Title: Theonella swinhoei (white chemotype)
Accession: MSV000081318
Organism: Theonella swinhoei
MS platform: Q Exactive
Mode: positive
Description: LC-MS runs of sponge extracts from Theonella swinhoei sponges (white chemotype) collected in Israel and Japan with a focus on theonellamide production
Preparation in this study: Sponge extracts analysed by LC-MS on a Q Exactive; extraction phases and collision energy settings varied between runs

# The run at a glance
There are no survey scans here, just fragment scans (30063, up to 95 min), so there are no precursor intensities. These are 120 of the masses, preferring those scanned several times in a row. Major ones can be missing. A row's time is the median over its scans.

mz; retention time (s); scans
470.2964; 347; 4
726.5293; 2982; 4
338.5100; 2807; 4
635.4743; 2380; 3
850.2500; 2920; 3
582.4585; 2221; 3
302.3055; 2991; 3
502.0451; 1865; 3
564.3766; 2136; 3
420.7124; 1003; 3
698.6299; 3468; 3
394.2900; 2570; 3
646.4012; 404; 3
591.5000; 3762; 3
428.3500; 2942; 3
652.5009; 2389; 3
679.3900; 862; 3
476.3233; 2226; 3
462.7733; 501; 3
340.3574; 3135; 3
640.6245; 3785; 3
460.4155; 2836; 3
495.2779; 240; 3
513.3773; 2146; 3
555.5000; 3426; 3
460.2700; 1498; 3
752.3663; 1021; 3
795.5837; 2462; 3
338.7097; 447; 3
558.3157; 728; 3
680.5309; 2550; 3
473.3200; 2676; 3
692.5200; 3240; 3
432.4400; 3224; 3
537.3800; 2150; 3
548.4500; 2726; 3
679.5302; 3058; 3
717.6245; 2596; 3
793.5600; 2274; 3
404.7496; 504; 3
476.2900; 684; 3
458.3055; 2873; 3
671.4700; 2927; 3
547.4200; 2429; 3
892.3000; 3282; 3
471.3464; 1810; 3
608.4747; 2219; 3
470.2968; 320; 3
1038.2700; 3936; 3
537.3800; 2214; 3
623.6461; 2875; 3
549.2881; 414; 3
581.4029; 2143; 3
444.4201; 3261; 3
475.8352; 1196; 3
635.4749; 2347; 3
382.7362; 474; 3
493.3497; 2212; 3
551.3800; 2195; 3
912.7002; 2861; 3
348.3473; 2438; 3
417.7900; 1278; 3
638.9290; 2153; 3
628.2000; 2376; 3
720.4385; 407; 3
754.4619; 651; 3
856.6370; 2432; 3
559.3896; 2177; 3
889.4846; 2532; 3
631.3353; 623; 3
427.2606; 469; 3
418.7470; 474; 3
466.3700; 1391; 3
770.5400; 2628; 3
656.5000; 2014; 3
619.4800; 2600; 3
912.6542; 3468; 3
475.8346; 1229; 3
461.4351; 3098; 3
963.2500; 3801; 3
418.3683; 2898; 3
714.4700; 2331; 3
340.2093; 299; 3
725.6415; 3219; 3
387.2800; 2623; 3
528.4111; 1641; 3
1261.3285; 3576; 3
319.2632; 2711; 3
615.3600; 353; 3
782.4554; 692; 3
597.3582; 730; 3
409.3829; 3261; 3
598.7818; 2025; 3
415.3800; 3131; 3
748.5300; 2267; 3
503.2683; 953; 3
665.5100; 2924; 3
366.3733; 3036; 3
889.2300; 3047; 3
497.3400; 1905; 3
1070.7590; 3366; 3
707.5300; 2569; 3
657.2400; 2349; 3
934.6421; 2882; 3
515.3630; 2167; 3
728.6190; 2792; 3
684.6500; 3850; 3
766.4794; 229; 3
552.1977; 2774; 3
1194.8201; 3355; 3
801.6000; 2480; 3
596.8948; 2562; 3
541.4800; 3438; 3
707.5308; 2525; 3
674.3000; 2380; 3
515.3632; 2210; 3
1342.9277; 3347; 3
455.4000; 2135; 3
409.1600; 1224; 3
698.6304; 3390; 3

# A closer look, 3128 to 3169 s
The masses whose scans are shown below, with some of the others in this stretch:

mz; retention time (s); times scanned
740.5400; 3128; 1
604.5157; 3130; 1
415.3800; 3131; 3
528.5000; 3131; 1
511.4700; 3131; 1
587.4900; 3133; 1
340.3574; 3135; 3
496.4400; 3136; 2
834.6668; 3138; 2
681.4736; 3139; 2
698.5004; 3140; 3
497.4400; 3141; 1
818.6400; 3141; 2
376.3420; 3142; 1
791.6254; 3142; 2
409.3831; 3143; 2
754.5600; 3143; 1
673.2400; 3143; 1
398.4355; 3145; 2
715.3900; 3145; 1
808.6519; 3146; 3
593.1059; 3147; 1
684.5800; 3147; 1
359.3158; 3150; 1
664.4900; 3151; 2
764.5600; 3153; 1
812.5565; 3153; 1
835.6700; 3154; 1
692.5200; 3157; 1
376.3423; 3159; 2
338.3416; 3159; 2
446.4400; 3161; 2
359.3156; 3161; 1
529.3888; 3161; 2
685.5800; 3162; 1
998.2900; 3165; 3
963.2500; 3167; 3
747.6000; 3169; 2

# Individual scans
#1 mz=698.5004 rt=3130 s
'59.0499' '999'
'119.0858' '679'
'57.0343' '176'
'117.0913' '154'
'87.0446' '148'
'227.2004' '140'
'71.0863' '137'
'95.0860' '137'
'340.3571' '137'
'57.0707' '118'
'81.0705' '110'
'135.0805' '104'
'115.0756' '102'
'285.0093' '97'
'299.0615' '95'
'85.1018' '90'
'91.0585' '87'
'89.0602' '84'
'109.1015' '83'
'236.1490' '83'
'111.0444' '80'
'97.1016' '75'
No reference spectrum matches. No formula scored well. Fragments with one fitting formula: 119.0858 C9H11+, 117.0913 C6H13O2+, 115.0756 C6H11O2+, 111.0444 C6H7O2+, 109.1015 C8H13+, 97.1016 C7H13+, 95.0860 C7H11+, 89.0602 C4H9O2+, 87.0446 C4H7O2+, 85.1018 C6H13+, 81.0705 C6H9+, 71.0863 C5H11+, 59.0499 C3H7O+, 57.0707 C4H9+, 57.0343 C3H5O+.

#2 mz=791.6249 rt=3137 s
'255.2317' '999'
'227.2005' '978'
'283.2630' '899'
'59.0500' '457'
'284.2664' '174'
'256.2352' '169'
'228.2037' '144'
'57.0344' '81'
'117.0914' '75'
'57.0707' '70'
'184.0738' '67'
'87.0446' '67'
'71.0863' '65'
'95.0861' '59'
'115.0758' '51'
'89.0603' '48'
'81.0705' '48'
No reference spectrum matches. No formula scored well. Fragments with one fitting formula: 117.0914 C6H13O2+, 115.0758 C6H11O2+, 95.0861 C7H11+, 87.0446 C4H7O2+, 71.0863 C5H11+, 59.0500 C3H7O+, 57.0707 C4H9+, 57.0344 C3H5O+.

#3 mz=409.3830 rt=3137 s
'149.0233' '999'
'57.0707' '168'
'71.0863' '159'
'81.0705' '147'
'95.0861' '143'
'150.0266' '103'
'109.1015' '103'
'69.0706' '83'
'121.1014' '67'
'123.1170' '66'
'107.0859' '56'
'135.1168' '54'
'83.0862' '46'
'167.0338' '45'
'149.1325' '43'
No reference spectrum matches. No formula scored well. Fragments with one fitting formula: 123.1170 C9H15+, 121.1014 C9H13+, 109.1015 C8H13+, 107.0859 C8H11+, 95.0861 C7H11+, 81.0705 C6H9+, 71.0863 C5H11+, 69.0706 C5H9+, 57.0707 C4H9+.

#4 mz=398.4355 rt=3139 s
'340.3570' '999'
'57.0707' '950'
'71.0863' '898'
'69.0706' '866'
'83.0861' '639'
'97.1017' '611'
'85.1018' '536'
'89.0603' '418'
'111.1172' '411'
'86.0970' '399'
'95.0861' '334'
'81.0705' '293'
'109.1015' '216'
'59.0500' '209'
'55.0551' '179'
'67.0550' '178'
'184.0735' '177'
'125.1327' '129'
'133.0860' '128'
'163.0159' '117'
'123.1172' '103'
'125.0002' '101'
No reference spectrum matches. No formula scored well. Fragments with one fitting formula: 125.1327 C9H17+, 123.1172 C9H15+, 111.1172 C8H15+, 109.1015 C8H13+, 97.1017 C7H13+, 95.0861 C7H11+, 89.0603 C4H9O2+, 86.0970 C5H12N+, 85.1018 C6H13+, 83.0861 C6H11+, 81.0705 C6H9+, 71.0863 C5H11+, 69.0706 C5H9+, 67.0550 C5H7+, 59.0500 C3H7O+, 57.0707 C4H9+, 55.0551 C4H7+. Possible markers: 89.0603 (polyethylene glycol unit).

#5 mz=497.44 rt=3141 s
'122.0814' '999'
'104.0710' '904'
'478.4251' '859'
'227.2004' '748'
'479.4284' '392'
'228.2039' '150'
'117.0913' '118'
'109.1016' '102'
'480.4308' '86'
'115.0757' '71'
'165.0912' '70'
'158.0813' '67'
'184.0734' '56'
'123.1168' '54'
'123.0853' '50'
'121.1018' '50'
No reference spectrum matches. No formula scored well. Fragments with one fitting formula: 122.0814 C4H12NO3+, 117.0913 C6H13O2+, 115.0757 C6H11O2+, 109.1016 C8H13+, 104.0710 C4H10NO2+.

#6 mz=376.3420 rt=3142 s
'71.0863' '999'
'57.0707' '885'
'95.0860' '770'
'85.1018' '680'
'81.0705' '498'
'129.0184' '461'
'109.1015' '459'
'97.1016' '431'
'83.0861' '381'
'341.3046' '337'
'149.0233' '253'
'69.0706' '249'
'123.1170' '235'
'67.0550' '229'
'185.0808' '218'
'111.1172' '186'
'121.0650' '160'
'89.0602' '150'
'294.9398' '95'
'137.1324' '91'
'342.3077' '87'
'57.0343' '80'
Level 3: C21H42O4 | [M+NH4]+ | MG 18:0 or isomer. The spectrum gives chain length, not branching or attachment site.
Fragment ions:
m/z 71.0863 C5H11+
m/z 81.0705 C6H9+
m/z 83.0861 C6H11+
m/z 85.1018 C6H13+
m/z 95.0860 C7H11+
m/z 97.1016 C7H13+
m/z 109.1015 C8H13+
m/z 111.1172 C8H15+
m/z 123.1170 C9H15+
m/z 137.1324 C10H17+

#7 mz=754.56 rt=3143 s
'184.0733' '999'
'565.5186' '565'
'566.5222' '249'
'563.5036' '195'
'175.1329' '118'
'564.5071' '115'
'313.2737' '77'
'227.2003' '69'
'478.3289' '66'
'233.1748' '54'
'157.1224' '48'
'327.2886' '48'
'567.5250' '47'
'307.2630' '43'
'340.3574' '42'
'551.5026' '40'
Fragments are those of a phosphatidylglycerol (or its isomer BMP). Mass fits PG 33:0, C39H77O10P, as [M+NH4]+. Sum composition; the individual chains are not resolved.
Fragment ions:
m/z 157.1224 C9H17O2+

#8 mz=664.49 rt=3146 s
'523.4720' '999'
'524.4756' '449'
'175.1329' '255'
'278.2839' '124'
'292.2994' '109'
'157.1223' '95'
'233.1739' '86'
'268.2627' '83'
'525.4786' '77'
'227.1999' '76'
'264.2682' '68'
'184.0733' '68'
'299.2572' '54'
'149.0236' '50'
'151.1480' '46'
Precursor ion composition C35H71NO8P+; no structure assigned.
Fragment ions:
m/z 149.0236 C8H5O3+
m/z 151.1480 C11H19+
m/z 157.1223 C9H17O2+
m/z 184.0733 C5H15NO4P+

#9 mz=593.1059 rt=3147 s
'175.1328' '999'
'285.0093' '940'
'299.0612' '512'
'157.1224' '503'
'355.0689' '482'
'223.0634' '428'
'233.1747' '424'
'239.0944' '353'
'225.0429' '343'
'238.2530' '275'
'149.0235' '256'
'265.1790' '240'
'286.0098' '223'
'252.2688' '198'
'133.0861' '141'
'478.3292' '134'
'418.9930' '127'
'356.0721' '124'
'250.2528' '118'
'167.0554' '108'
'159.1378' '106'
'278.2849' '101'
Likely siloxane background ion. Estimated probability 0.95.

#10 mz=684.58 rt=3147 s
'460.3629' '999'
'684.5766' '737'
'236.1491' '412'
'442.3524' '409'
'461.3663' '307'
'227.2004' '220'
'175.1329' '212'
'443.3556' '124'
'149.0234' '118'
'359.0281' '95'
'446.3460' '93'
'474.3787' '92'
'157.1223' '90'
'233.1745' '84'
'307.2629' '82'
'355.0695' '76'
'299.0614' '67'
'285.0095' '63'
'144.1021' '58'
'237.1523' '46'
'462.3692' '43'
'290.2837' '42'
Fragments are those of a DGTS or DGTA betaine lipid. Mass fits DGTS 30:0, C40H77NO7, as [M+H]+.
Fragment ions:
m/z 144.1021 C7H14NO2+
m/z 149.0234 C8H5O3+
m/z 157.1223 C9H17O2+
m/z 684.5766 C40H78NO7+ (precursor)

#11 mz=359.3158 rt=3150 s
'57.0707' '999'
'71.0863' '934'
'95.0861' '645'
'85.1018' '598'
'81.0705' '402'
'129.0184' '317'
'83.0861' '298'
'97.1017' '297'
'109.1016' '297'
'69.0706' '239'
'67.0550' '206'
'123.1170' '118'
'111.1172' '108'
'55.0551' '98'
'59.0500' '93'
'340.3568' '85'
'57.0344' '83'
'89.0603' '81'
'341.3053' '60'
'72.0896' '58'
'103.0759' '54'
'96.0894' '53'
C21H42O4, seen as [M+H]+: MG 18:0. (monoacylglycerol).
Fragment ions:
m/z 55.0551 C4H7+
m/z 57.0344 C3H5O+
m/z 57.0707 C4H9+
m/z 67.0550 C5H7+
m/z 69.0706 C5H9+
m/z 71.0863 C5H11+
m/z 81.0705 C6H9+
m/z 83.0861 C6H11+
m/z 85.1018 C6H13+
m/z 95.0861 C7H11+
m/z 97.1017 C7H13+
m/z 103.0759 C5H11O2+
m/z 109.1016 C8H13+
m/z 111.1172 C8H15+
m/z 123.1170 C9H15+

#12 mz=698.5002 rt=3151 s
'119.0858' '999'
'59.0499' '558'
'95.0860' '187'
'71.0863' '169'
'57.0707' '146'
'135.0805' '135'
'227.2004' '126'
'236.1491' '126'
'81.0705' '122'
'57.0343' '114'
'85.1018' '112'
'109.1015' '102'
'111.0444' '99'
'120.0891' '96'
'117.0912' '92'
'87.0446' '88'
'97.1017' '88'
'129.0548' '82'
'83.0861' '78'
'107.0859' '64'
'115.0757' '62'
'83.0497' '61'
DGTS or DGTA betaine lipid; DGTS 32:7; C42H67NO7; [M+H]+. Only the total of carbons and double bonds is known.
Fragment ions:
m/z 57.0343 C3H5O+
m/z 57.0707 C4H9+
m/z 59.0499 C3H7O+
m/z 71.0863 C5H11+
m/z 81.0705 C6H9+
m/z 83.0497 C5H7O+
m/z 83.0861 C6H11+
m/z 85.1018 C6H13+
m/z 87.0446 C4H7O2+
m/z 95.0860 C7H11+
m/z 97.1017 C7H13+
m/z 107.0859 C8H11+
m/z 109.1015 C8H13+
m/z 111.0444 C6H7O2+
m/z 115.0757 C6H11O2+
m/z 117.0912 C6H13O2+
m/z 119.0858 C9H11+
m/z 129.0548 C6H9O3+
m/z 135.0805 C9H11O+

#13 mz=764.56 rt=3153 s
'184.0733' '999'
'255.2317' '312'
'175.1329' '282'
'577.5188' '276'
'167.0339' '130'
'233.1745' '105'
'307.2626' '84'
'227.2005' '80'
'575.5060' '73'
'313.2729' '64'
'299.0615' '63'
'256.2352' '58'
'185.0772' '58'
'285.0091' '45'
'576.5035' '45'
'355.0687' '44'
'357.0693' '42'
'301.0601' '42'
ether phosphatidylcholine; PC O-36:6; C44H78NO7P; [M+H]+. Sum composition; the individual chains are not resolved.
Fragment ions:
m/z 167.0339 C8H7O4+
m/z 184.0733 C5H15NO4P+
m/z 575.5060 C37H67O4+
m/z 576.5035 C36H66NO4+

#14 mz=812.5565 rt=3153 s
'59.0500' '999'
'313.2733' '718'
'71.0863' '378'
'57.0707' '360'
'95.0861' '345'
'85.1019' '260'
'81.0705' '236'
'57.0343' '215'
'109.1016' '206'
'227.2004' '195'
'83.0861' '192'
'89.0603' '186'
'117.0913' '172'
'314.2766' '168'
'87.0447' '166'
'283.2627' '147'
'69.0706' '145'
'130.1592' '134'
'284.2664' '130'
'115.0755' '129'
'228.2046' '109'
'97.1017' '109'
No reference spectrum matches. No formula scored well. Fragments with one fitting formula: 130.1592 C8H20N+, 117.0913 C6H13O2+, 115.0755 C6H11O2+, 109.1016 C8H13+, 97.1017 C7H13+, 95.0861 C7H11+, 89.0603 C4H9O2+, 87.0447 C4H7O2+, 85.1019 C6H13+, 83.0861 C6H11+, 81.0705 C6H9+, 71.0863 C5H11+, 69.0706 C5H9+, 59.0500 C3H7O+, 57.0707 C4H9+, 57.0343 C3H5O+. Possible markers: 89.0603 (polyethylene glycol unit).

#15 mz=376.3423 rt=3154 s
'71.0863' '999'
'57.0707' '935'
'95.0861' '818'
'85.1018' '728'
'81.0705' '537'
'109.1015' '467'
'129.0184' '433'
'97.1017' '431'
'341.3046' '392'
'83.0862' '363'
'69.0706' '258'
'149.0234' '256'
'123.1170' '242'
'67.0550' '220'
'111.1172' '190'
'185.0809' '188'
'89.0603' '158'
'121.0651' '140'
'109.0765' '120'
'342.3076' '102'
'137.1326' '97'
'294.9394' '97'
C21H42O4, [M+NH4]+: MG 18:0 or an isomer (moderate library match). Belongs to monoacylglycerol.
Fragment ions:
m/z 71.0863 C5H11+
m/z 81.0705 C6H9+
m/z 83.0862 C6H11+
m/z 85.1018 C6H13+
m/z 95.0861 C7H11+
m/z 97.1017 C7H13+
m/z 109.1015 C8H13+
m/z 111.1172 C8H15+
m/z 123.1170 C9H15+
m/z 137.1326 C10H17+

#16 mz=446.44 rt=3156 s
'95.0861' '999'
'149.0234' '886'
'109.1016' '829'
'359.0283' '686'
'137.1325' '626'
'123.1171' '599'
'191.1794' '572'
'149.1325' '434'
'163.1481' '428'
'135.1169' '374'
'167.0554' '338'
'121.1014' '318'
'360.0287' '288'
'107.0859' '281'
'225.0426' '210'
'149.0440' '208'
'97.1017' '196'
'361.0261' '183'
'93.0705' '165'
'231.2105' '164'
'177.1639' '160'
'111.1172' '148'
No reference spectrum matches. No formula scored well. Fragments with one fitting formula: 123.1171 C9H15+, 121.1014 C9H13+, 111.1172 C8H15+, 109.1016 C8H13+, 107.0859 C8H11+, 97.1017 C7H13+, 95.0861 C7H11+, 93.0705 C7H9+.

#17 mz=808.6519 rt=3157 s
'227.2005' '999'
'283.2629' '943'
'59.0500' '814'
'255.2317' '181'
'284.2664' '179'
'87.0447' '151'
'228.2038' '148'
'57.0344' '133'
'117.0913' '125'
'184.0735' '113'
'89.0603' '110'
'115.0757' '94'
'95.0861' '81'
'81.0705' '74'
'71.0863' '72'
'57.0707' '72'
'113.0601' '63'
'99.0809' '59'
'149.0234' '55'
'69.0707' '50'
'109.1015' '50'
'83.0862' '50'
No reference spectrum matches. No formula scored well. Fragments with one fitting formula: 117.0913 C6H13O2+, 115.0757 C6H11O2+, 113.0601 C6H9O2+, 109.1015 C8H13+, 99.0809 C6H11O+, 95.0861 C7H11+, 89.0603 C4H9O2+, 87.0447 C4H7O2+, 81.0705 C6H9+, 71.0863 C5H11+, 69.0707 C5H9+, 59.0500 C3H7O+, 57.0707 C4H9+, 57.0344 C3H5O+.

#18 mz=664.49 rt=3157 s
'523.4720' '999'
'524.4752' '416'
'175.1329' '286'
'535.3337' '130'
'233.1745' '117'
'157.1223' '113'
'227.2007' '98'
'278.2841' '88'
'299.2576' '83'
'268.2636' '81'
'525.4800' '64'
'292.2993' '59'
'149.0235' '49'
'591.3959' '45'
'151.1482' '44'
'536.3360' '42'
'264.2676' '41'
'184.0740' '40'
[M+H]+ of PE 30:0, C35H70NO8P (rule-based lipid annotation).
Fragment ions:
m/z 149.0235 C8H5O3+
m/z 151.1482 C11H19+
m/z 157.1223 C9H17O2+

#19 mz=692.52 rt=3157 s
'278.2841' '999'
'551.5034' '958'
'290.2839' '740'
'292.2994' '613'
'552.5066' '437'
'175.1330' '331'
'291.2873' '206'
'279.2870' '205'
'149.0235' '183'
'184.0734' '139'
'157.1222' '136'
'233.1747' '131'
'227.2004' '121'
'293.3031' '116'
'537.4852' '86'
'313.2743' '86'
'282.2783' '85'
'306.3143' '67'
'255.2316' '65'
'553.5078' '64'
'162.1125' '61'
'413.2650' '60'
The ion is best explained as C37H75NO8P+.
Fragment ions:
m/z 149.0235 C8H5O3+
m/z 157.1222 C9H17O2+
m/z 162.1125 C7H16NO3+
m/z 184.0734 C5H15NO4P+
m/z 313.2743 C19H37O3+

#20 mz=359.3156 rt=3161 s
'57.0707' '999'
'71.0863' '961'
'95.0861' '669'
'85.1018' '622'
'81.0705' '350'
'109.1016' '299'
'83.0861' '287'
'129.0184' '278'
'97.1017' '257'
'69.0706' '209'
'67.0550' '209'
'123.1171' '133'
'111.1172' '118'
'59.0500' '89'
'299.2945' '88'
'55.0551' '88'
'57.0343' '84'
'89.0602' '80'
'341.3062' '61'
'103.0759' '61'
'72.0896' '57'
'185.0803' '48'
Lipid MG 18:0 (C21H42O4, [M+H]+), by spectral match. Branching and the place of the chain on the backbone are not determined. Class: monoacylglycerol.
Fragment ions:
m/z 55.0551 C4H7+
m/z 57.0343 C3H5O+
m/z 57.0707 C4H9+
m/z 67.0550 C5H7+
m/z 69.0706 C5H9+
m/z 71.0863 C5H11+
m/z 81.0705 C6H9+
m/z 83.0861 C6H11+
m/z 85.1018 C6H13+
m/z 95.0861 C7H11+
m/z 97.1017 C7H13+
m/z 103.0759 C5H11O2+
m/z 109.1016 C8H13+
m/z 111.1172 C8H15+
m/z 123.1171 C9H15+
m/z 341.3062 C21H41O3+ (loss of H2O)

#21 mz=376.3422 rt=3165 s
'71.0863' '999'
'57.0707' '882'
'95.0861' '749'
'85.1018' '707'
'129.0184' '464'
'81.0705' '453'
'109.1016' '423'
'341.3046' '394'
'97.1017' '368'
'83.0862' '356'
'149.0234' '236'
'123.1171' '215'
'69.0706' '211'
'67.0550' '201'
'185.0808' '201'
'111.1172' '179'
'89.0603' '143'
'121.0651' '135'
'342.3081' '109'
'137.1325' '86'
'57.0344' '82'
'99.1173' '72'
Level 3: C21H42O4 | [M+NH4]+ | MG 18:0 or isomer. Branching and the place of the chain on the backbone are not determined. Class: monoacylglycerol.
Fragment ions:
m/z 71.0863 C5H11+
m/z 81.0705 C6H9+
m/z 83.0862 C6H11+
m/z 85.1018 C6H13+
m/z 95.0861 C7H11+
m/z 97.1017 C7H13+
m/z 99.1173 C7H15+
m/z 109.1016 C8H13+
m/z 111.1172 C8H15+
m/z 123.1171 C9H15+
m/z 137.1325 C10H17+

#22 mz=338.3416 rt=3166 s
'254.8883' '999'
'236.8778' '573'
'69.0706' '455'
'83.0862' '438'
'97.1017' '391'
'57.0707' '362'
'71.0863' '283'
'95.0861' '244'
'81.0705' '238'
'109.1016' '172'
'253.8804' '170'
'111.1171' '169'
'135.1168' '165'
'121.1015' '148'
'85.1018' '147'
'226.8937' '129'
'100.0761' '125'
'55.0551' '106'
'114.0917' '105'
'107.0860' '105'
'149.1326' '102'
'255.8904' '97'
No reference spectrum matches. No formula scored well. Fragments with one fitting formula: 121.1015 C9H13+, 114.0917 C6H12NO+, 111.1171 C8H15+, 109.1016 C8H13+, 107.0860 C8H11+, 100.0761 C5H10NO+, 97.1017 C7H13+, 95.0861 C7H11+, 85.1018 C6H13+, 83.0862 C6H11+, 81.0705 C6H9+, 71.0863 C5H11+, 69.0706 C5H9+, 57.0707 C4H9+, 55.0551 C4H7+.

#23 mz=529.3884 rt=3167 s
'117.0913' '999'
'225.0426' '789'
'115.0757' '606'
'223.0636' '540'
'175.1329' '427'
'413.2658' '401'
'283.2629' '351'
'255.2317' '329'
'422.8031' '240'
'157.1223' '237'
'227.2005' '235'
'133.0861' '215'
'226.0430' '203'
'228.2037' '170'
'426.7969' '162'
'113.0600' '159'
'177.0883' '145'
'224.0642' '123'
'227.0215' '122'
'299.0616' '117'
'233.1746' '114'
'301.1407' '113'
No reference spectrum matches. No formula scored well. Fragments with one fitting formula: 117.0913 C6H13O2+, 115.0757 C6H11O2+, 113.0600 C6H9O2+.

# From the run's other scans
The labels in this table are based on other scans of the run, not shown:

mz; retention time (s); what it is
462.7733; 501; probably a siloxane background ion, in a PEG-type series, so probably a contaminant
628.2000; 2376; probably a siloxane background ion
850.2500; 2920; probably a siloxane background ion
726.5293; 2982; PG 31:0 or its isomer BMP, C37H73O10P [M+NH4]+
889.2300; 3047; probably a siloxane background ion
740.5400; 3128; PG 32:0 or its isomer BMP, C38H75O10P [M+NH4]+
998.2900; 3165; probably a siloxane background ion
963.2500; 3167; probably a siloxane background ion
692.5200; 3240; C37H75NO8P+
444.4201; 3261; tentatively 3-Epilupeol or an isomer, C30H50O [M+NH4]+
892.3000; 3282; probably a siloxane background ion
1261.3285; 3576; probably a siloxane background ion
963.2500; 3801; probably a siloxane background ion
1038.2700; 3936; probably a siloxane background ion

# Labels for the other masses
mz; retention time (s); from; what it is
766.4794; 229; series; likely an ethoxylated polymer, one of a series 44.026 Da apart in neutral mass
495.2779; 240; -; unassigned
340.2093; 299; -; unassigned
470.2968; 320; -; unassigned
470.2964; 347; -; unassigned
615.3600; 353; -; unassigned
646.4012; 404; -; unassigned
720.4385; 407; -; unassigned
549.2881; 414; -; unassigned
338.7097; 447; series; likely an ethoxylated polymer, one of a series 44.026 Da apart in neutral mass
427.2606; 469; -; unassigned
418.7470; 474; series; likely an ethoxylated polymer, one of a series 44.026 Da apart in neutral mass
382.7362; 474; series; likely an ethoxylated polymer, one of a series 44.026 Da apart in neutral mass
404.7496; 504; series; likely an ethoxylated polymer, one of a series 44.026 Da apart in neutral mass
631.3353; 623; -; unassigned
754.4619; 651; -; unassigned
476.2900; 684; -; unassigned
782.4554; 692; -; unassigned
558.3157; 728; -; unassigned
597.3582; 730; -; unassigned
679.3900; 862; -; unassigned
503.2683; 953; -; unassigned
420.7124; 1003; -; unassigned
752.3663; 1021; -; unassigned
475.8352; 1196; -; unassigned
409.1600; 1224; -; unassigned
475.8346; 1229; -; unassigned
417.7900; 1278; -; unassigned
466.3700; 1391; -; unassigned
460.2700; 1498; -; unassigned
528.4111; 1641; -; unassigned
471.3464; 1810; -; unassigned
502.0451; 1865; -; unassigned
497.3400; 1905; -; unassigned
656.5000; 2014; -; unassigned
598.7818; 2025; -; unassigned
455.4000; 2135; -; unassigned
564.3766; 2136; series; likely an ethoxylated polymer, one of a series 44.026 Da apart in neutral mass
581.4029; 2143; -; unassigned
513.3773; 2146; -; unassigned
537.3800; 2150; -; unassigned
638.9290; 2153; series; likely an ethoxylated polymer, one of a series 44.026 Da apart in neutral mass
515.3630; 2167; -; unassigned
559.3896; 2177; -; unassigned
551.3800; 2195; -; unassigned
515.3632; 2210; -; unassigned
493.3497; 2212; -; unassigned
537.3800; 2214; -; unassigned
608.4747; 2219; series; likely an ethoxylated polymer, one of a series 44.026 Da apart in neutral mass
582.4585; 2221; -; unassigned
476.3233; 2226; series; likely an ethoxylated polymer, one of a series 44.026 Da apart in neutral mass
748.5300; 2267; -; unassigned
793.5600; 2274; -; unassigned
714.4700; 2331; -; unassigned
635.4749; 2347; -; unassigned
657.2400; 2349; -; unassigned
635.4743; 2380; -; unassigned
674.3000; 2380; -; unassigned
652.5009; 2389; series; likely an ethoxylated polymer, one of a series 44.026 Da apart in neutral mass
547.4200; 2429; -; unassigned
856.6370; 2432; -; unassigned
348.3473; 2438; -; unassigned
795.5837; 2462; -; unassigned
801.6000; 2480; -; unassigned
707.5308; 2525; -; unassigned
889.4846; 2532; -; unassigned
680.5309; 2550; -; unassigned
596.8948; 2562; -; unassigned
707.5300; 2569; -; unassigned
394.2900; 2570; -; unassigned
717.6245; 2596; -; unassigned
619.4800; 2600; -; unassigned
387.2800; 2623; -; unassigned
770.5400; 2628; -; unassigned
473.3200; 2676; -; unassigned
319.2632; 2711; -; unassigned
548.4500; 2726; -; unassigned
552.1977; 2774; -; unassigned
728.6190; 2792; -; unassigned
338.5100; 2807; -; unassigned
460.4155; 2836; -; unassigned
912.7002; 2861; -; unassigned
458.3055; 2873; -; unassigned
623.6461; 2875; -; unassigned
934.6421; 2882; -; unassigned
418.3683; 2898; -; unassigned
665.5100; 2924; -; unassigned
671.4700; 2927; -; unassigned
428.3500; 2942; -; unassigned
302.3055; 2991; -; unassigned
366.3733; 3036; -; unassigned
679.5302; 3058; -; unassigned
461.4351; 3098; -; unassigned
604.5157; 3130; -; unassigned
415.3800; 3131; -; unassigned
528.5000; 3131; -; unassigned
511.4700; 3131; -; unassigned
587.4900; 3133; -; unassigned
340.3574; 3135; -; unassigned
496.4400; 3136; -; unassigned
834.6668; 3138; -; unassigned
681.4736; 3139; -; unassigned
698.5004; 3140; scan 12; DGTS 32:7, C42H67NO7 [M+H]+
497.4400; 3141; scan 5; unassigned
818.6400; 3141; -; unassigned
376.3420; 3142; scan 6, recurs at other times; tentatively MG 18:0 or an isomer, C21H42O4 [M+NH4]+ (perhaps background, or a peak's tail)
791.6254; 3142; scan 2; unassigned
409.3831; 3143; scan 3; unassigned
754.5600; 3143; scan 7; PG 33:0 or its isomer BMP, C39H77O10P [M+NH4]+
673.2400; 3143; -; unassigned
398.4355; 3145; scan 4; unassigned
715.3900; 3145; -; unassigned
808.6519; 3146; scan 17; unassigned
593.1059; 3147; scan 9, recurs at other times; probably a siloxane background ion (perhaps background, or a peak's tail)
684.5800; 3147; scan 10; DGTS 30:0, C40H77NO7 [M+H]+
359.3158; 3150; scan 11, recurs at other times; putatively MG 18:0, C21H42O4 [M+H]+ (perhaps background, or a peak's tail)
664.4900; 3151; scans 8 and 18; PE 30:0, C35H70NO8P [M+H]+
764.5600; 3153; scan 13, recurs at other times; PC O-36:6, C44H78NO7P [M+H]+ (perhaps background, or a peak's tail)
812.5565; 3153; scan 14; unassigned
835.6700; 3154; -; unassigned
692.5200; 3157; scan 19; C37H75NO8P+
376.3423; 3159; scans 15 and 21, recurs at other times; tentatively MG 18:0 or an isomer, C21H42O4 [M+NH4]+ (perhaps background, or a peak's tail)
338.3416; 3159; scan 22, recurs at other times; unassigned (perhaps background, or a peak's tail)
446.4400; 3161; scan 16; unassigned
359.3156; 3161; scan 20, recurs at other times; putatively MG 18:0, C21H42O4 [M+H]+ (perhaps background, or a peak's tail)
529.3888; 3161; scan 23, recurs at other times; unassigned (perhaps background, or a peak's tail)
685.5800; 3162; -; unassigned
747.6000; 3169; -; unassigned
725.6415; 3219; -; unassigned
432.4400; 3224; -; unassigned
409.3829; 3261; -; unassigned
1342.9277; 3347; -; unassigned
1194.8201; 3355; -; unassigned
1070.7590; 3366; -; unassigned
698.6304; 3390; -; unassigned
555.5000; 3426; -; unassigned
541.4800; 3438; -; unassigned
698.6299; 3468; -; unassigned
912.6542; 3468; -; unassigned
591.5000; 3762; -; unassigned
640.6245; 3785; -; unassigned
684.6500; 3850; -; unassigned